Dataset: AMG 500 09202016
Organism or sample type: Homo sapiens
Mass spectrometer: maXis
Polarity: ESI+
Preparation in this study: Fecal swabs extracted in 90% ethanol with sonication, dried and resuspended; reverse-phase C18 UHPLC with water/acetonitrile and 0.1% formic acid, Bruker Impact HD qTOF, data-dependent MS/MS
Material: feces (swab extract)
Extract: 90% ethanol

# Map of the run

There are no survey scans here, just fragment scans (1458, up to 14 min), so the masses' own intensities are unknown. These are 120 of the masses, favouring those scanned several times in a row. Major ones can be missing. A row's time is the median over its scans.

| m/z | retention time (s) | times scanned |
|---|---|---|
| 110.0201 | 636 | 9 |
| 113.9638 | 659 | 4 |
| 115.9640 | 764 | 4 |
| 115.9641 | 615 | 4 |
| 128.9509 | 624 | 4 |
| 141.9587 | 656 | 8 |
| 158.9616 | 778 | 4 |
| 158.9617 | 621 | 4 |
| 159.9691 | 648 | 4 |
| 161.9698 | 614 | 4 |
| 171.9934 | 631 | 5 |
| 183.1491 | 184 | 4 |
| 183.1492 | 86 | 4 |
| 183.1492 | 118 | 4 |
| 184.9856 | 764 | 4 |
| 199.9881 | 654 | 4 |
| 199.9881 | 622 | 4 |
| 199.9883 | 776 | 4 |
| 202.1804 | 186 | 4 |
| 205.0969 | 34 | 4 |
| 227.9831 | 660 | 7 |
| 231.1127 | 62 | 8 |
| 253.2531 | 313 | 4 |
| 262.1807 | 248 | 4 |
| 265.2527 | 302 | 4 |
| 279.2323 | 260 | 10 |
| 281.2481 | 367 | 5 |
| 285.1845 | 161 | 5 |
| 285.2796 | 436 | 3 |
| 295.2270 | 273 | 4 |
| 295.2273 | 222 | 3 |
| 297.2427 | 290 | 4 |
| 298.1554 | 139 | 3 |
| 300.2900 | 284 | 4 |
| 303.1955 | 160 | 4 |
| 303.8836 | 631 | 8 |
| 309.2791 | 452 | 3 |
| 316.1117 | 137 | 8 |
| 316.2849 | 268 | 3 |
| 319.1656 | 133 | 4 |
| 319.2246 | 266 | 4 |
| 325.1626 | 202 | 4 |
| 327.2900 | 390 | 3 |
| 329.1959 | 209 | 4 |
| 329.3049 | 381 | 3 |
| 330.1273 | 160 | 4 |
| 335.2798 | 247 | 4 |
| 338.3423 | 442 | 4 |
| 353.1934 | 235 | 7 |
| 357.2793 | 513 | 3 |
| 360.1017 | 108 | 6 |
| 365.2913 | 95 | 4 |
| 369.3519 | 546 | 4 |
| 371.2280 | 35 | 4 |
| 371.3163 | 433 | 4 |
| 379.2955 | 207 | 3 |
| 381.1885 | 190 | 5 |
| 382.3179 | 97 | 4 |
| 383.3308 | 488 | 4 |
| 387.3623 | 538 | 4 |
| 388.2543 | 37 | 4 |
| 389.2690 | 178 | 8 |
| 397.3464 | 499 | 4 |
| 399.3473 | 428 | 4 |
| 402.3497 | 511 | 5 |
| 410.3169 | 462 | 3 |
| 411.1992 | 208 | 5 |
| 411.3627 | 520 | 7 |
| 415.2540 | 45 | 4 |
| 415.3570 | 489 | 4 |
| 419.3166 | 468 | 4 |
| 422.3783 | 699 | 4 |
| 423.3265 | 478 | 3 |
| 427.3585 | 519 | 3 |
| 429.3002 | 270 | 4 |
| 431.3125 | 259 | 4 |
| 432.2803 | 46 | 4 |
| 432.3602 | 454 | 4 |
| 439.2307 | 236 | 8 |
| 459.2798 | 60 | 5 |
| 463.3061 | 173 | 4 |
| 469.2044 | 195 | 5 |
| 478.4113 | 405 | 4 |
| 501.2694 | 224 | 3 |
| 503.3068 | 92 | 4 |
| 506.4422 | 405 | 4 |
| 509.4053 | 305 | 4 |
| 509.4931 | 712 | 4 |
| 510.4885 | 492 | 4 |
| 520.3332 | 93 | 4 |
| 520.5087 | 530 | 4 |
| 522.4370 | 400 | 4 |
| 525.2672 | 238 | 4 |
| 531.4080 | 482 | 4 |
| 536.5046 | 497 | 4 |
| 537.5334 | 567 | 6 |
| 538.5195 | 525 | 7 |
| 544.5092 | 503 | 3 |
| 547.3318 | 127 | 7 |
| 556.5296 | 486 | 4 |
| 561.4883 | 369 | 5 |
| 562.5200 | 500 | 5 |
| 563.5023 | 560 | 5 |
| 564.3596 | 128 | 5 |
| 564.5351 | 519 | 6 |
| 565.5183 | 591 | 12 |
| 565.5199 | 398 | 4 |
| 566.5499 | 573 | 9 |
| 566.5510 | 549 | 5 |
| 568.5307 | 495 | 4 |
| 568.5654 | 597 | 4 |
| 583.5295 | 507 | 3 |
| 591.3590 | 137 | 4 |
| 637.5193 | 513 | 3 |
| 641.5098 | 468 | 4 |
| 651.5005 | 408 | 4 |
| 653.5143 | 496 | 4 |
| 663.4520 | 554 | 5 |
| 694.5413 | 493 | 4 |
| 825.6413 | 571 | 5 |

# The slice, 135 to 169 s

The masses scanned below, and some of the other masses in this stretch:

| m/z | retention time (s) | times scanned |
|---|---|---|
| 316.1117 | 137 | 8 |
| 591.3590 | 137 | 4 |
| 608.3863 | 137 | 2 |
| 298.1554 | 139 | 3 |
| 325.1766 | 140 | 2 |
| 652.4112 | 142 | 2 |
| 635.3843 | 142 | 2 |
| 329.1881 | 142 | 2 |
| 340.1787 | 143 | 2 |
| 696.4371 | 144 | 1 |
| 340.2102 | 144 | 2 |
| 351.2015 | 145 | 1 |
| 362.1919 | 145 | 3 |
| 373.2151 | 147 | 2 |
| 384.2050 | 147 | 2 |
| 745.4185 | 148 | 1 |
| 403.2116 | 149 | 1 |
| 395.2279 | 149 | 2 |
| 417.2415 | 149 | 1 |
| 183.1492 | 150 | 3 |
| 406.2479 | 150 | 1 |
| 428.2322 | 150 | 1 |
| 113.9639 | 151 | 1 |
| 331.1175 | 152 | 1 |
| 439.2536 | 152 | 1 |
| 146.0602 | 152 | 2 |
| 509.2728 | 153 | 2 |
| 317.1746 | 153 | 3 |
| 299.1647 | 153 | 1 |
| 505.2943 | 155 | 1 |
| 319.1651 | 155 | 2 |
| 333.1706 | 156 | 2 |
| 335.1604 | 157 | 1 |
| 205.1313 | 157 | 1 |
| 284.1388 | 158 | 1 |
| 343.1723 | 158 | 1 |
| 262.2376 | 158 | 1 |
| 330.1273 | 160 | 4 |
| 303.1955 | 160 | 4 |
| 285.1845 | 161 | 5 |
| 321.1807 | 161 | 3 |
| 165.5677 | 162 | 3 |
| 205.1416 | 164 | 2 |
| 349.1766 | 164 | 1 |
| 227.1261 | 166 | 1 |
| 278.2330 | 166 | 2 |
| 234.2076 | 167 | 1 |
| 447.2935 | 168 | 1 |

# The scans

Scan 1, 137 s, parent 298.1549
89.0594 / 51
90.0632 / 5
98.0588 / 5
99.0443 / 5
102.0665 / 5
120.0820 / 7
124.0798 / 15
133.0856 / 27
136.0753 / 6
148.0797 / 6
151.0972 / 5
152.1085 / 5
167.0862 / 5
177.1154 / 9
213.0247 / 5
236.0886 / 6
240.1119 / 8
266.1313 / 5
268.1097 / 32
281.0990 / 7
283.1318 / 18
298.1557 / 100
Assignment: Likely formula C17H19N3O2 ([M+H]+, ion C17H20N3O2+).
Peak formulas, by exact mass: 99.0443 C5H7O2+ | 102.0665 C3H8N3O+ | 136.0753 C8H10NO+ | 167.0862 C13H11+ | 177.1154 C11H15NO+• | 283.1318 C16H17N3O2+• | 298.1557 C17H20N3O2+ precursor

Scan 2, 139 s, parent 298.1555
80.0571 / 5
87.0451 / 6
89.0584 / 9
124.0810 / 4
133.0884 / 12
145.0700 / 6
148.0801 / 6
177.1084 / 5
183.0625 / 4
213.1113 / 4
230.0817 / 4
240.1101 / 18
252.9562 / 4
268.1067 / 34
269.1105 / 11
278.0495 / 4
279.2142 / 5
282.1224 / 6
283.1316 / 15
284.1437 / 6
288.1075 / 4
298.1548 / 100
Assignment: Ion formula probably C17H20N3O2+. This scan alone may not settle the call.

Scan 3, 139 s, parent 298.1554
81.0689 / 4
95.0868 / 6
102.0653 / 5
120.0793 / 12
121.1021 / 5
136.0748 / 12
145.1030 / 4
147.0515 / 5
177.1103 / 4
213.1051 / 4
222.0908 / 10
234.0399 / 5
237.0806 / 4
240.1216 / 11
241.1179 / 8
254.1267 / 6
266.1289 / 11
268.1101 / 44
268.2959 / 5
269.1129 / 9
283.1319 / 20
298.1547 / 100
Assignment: Ion formula probably C17H20N3O2+.

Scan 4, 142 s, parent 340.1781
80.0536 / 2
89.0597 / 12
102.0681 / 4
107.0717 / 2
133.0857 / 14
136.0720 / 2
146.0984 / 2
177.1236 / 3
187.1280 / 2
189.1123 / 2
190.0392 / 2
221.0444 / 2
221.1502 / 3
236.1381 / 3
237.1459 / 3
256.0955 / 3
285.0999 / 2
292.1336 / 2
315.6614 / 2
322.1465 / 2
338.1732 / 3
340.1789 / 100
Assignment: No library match. No confident formula. Low-mass fragments fit 133.0857 C6H13O3+, 89.0597 C4H9O2+. Often a marker: 133.0857 (polyethylene glycol unit), 89.0597 (polyethylene glycol unit); isomers are possible.

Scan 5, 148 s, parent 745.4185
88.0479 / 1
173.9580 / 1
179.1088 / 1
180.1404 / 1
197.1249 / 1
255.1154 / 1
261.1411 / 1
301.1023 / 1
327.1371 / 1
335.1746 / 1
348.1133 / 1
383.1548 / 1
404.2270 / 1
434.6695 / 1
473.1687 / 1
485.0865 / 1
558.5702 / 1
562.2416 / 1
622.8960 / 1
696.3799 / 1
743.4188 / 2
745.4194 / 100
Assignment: Ion formula probably C32H66NaO17+. This scan alone may not settle the call.

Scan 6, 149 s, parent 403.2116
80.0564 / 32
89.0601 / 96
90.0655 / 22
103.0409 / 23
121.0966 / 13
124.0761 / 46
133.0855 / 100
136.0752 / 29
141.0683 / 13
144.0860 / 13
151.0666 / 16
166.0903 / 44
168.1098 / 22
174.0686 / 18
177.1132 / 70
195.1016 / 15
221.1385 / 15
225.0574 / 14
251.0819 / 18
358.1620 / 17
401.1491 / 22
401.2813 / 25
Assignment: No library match. No confident formula. Low-mass fragments fit 124.0761 C7H10NO+, 121.0966 C4H13N2O2+, 89.0601 C4H9O2+. Often a marker: 89.0601 (polyethylene glycol unit); isomers are possible.

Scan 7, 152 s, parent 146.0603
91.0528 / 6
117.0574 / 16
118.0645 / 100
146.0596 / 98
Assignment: Composition C9H8NO+; not identified further.
Peak formulas, by exact mass: 117.0574 C8H7N+• | 118.0645 C8H8N+ (loss of CO) | 146.0596 C9H8NO+ precursor

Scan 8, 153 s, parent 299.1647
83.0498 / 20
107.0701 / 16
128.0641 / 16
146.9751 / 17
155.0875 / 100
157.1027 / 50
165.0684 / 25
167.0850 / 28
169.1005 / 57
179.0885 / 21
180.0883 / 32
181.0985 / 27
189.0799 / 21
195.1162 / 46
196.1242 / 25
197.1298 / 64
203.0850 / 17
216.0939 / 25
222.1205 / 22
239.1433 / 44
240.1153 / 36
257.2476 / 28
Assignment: Ion formula probably C19H23O3+.

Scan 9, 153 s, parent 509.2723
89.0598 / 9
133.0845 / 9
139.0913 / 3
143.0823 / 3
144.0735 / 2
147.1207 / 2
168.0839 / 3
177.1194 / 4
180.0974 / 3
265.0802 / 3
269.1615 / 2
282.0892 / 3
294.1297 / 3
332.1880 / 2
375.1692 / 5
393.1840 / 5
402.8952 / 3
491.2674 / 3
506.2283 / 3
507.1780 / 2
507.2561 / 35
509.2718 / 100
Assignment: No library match. No confident formula. Low-mass fragments fit 89.0598 C4H9O2+. Often a marker: 89.0598 (polyethylene glycol unit); isomers are possible.

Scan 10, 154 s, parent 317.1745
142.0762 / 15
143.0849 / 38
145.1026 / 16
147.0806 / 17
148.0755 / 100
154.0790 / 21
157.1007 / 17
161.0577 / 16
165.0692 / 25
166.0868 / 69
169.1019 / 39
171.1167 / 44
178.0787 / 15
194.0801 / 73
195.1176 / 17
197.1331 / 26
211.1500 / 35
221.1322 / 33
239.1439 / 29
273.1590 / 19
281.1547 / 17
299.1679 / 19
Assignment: Ion formula probably C19H25O4+.

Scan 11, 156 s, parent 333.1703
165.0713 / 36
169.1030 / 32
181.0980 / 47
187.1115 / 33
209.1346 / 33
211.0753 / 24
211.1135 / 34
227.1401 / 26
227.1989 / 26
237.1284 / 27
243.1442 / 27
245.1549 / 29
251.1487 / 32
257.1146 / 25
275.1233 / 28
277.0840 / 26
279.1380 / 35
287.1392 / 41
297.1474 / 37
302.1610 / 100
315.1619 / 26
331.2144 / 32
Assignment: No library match. No confident formula. Losses from the precursor: 3 H2O to 279.1380, C6H10O4 to 187.1115.

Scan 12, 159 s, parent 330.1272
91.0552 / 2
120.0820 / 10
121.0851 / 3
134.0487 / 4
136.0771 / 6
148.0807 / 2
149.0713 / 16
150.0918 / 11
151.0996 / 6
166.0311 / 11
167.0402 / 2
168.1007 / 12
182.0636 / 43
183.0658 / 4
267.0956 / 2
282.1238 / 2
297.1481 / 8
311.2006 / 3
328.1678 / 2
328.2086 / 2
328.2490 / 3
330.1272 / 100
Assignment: Putatively Ufiprazole (C17H19N3O2S, [M+H]+): Cc1cnc(CSc2nc3cc(OC)ccc3[nH]2)c(C)c1OC. (Benzimidazoles).
Peak formulas, by exact mass: 91.0552 C7H7+ | 149.0713 C8H9N2O+ from *c1nc2cc(OC)ccc2[nH]1 | 150.0918 C9H12NO+ from *Cc1ncc(C)c(OC)c1C | 151.0996 C9H13NO+• | 182.0636 C9H12NOS+ from *SCc1ncc(C)c(OC)c1C | 282.1238 C16H16N3O2+ (loss of CH4S) | 297.1481 C17H19N3O2+• | 330.1272 C17H20N3O2S+ precursor

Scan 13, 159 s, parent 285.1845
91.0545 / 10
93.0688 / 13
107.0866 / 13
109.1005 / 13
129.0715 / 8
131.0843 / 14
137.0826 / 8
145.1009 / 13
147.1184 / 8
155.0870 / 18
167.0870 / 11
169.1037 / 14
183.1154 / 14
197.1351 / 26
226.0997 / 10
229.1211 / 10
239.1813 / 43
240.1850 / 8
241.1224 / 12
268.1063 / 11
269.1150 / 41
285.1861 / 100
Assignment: Ion formula probably C19H25O2+.

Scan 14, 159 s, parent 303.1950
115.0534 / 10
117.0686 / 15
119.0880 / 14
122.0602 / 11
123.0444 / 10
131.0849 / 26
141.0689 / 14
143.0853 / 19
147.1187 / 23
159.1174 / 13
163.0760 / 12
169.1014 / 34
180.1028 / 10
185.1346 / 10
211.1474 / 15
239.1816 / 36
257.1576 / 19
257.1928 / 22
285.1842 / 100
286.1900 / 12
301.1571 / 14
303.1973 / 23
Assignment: Composition C19H27O3+; not identified further.
Peak formulas, by exact mass: 115.0534 C9H7+ | 123.0444 C7H7O2+ | 131.0849 C10H11+ | 143.0853 C11H11+ | 159.1174 C12H15+ | 163.0760 C10H11O2+ | 169.1014 C13H13+ | 211.1474 C16H19+ (loss of C3H8O3) | 285.1842 C19H25O2+ (loss of H2O) | 303.1973 C19H27O3+ precursor

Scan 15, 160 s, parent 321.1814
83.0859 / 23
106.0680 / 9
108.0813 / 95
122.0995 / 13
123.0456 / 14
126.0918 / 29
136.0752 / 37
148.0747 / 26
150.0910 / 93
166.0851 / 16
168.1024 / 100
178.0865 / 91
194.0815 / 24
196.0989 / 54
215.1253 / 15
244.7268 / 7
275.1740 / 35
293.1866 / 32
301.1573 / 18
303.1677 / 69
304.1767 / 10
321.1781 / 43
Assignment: Likely formula C17H24N2O4 ([M+H]+, ion C17H25N2O4+).
Peak formulas, by exact mass: 83.0859 C6H11+ | 108.0813 C7H10N+ | 126.0918 C7H12NO+ | 136.0752 C8H10NO+ | 150.0910 C9H12NO+ | 168.1024 C9H14NO2+ | 178.0865 C10H12NO2+ | 194.0815 C10H12NO3+ | 293.1866 C16H25N2O3+ (loss of CO) | 321.1781 C17H25N2O4+ precursor

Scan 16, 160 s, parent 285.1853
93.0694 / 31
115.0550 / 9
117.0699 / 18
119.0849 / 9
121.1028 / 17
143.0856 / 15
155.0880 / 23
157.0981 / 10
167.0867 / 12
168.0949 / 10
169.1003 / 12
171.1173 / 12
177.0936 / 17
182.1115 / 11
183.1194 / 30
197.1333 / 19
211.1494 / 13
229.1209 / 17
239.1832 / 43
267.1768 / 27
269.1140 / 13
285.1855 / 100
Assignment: Composition C19H25O2+; not identified further.

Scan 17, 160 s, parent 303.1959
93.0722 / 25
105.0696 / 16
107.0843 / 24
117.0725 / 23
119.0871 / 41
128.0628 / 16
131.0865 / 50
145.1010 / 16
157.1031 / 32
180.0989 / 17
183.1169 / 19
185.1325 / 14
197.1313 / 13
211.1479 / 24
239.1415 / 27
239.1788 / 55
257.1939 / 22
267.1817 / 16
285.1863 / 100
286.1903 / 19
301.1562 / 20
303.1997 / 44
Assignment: Composition C19H27O3+; not identified further.

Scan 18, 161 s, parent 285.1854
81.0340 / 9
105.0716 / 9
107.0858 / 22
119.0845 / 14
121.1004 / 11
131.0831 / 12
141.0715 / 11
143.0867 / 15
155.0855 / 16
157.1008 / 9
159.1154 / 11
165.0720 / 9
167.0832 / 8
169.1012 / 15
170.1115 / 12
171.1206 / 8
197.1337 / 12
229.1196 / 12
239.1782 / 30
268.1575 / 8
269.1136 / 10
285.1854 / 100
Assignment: Composition C19H25O2+; not identified further.

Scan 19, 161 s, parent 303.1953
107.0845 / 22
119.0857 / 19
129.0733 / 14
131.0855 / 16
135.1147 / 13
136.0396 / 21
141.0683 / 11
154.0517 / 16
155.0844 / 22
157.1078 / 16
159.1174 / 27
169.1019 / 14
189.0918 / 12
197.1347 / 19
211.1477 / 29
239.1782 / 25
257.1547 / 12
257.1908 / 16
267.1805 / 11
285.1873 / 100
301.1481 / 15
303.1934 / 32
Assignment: Composition C19H27O3+; not identified further.

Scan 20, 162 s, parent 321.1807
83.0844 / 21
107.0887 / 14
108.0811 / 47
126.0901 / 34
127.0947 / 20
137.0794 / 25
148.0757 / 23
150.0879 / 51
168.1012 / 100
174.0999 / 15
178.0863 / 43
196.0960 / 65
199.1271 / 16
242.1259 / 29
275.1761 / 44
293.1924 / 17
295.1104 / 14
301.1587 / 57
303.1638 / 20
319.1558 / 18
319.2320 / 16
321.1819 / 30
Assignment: Likely formula C17H24N2O4 ([M+H]+, ion C17H25N2O4+).
Peak formulas, by exact mass: 108.0811 C7H10N+ | 148.0757 C9H10NO+ | 168.1012 C9H14NO2+ | 178.0863 C10H12NO2+ | 196.0960 C10H14NO3+ | 242.1259 C11H18N2O4+• | 275.1761 C16H23N2O2+ (loss of CH2O2) | 321.1819 C17H25N2O4+ precursor

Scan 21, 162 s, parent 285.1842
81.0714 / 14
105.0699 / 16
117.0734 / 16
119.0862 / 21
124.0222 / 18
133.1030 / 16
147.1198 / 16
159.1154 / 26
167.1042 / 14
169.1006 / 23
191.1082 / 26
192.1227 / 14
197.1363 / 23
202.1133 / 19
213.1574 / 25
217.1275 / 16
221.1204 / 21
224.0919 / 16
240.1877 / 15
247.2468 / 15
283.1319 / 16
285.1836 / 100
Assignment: Composition C19H25O2+; not identified further. This scan alone may not settle the call. Much of the strong signal is not assigned to this ion.

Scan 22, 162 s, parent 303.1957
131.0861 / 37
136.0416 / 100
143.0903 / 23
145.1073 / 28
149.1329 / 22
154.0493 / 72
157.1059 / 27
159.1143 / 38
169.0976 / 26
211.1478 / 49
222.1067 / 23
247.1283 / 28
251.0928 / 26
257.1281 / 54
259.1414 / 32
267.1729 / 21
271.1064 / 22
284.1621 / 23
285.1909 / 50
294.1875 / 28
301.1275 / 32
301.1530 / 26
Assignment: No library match. No confident formula. Low-mass fragments fit 149.1329 C11H17+, 131.0861 C10H11+.

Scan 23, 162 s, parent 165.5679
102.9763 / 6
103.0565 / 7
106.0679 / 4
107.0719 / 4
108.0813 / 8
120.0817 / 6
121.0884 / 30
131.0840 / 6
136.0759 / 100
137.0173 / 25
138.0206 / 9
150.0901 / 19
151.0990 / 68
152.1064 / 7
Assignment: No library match. No confident formula.

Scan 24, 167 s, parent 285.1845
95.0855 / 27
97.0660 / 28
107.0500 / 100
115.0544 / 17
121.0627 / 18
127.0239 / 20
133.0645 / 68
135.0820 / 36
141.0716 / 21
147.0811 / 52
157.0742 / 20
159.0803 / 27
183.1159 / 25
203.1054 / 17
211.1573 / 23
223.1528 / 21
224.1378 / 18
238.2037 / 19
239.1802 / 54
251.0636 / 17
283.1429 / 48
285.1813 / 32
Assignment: Composition C19H25O2+; not identified further.

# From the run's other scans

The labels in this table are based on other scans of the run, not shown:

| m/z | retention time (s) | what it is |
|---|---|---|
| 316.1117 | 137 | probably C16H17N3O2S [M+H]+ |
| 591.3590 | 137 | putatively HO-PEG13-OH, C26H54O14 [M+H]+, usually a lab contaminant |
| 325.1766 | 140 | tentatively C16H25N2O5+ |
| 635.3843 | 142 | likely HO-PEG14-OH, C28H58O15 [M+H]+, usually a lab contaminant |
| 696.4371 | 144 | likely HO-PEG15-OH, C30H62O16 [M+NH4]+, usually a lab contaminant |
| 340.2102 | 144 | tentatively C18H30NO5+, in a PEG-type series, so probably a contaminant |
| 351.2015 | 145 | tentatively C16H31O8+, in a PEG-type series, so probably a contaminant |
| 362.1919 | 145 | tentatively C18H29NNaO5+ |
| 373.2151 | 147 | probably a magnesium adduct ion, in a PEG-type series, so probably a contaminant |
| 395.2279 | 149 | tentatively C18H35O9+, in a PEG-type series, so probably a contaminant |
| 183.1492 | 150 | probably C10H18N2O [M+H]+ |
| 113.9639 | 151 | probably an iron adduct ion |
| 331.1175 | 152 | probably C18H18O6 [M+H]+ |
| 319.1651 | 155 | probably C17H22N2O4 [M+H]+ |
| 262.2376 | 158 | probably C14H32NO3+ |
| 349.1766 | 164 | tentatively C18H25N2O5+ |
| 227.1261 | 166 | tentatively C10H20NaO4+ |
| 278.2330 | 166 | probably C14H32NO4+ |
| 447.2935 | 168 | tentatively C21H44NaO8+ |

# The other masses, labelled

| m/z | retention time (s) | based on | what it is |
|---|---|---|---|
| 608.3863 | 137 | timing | probably [M+NH4]+ of the molecule that gives 591.3590 (putatively HO-PEG13-OH), usually a lab contaminant |
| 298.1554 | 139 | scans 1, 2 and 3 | probably C17H19N3O2 [M+H]+ |
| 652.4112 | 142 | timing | probably [M+NH4]+ of the molecule that gives 635.3843 (likely HO-PEG14-OH), usually a lab contaminant |
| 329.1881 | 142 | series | likely an ethoxylated polymer, one of a series 44.026 Da apart in neutral mass |
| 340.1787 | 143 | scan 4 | unknown |
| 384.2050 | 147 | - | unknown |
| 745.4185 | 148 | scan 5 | tentatively C32H66NaO17+ |
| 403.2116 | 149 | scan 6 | unknown |
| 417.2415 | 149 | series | likely an ethoxylated polymer, one of a series 44.026 Da apart in neutral mass |
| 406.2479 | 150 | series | likely an ethoxylated polymer, one of a series 44.026 Da apart in neutral mass |
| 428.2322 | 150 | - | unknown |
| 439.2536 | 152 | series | likely an ethoxylated polymer, one of a series 44.026 Da apart in neutral mass |
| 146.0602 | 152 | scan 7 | C9H8NO+ |
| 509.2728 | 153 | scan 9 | unknown |
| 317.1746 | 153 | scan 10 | tentatively C19H25O4+ |
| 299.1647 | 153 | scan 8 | tentatively C19H23O3+ |
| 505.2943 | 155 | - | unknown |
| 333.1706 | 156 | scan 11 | unknown |
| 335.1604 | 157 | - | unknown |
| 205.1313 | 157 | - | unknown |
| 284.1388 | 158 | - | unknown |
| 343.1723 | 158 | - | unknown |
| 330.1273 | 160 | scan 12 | putatively Ufiprazole, C17H19N3O2S [M+H]+ |
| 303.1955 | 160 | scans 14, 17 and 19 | C19H27O3+ |
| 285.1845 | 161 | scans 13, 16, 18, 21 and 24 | tentatively C19H25O2+ |
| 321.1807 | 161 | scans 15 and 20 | probably C17H24N2O4 [M+H]+ |
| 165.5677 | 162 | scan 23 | unknown |
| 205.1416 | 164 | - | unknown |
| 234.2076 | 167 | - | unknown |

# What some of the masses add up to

- At 137 s, 2 masses probably come from one molecule, putatively HO-PEG13-OH (C26H54O14), usually a lab contaminant: 591.3590 [M+H]+ and 608.3863 [M+NH4]+.
- At 142 s, 2 masses probably come from one molecule, likely HO-PEG14-OH (C28H58O15), usually a lab contaminant: 635.3843 [M+H]+ and 652.4112 [M+NH4]+.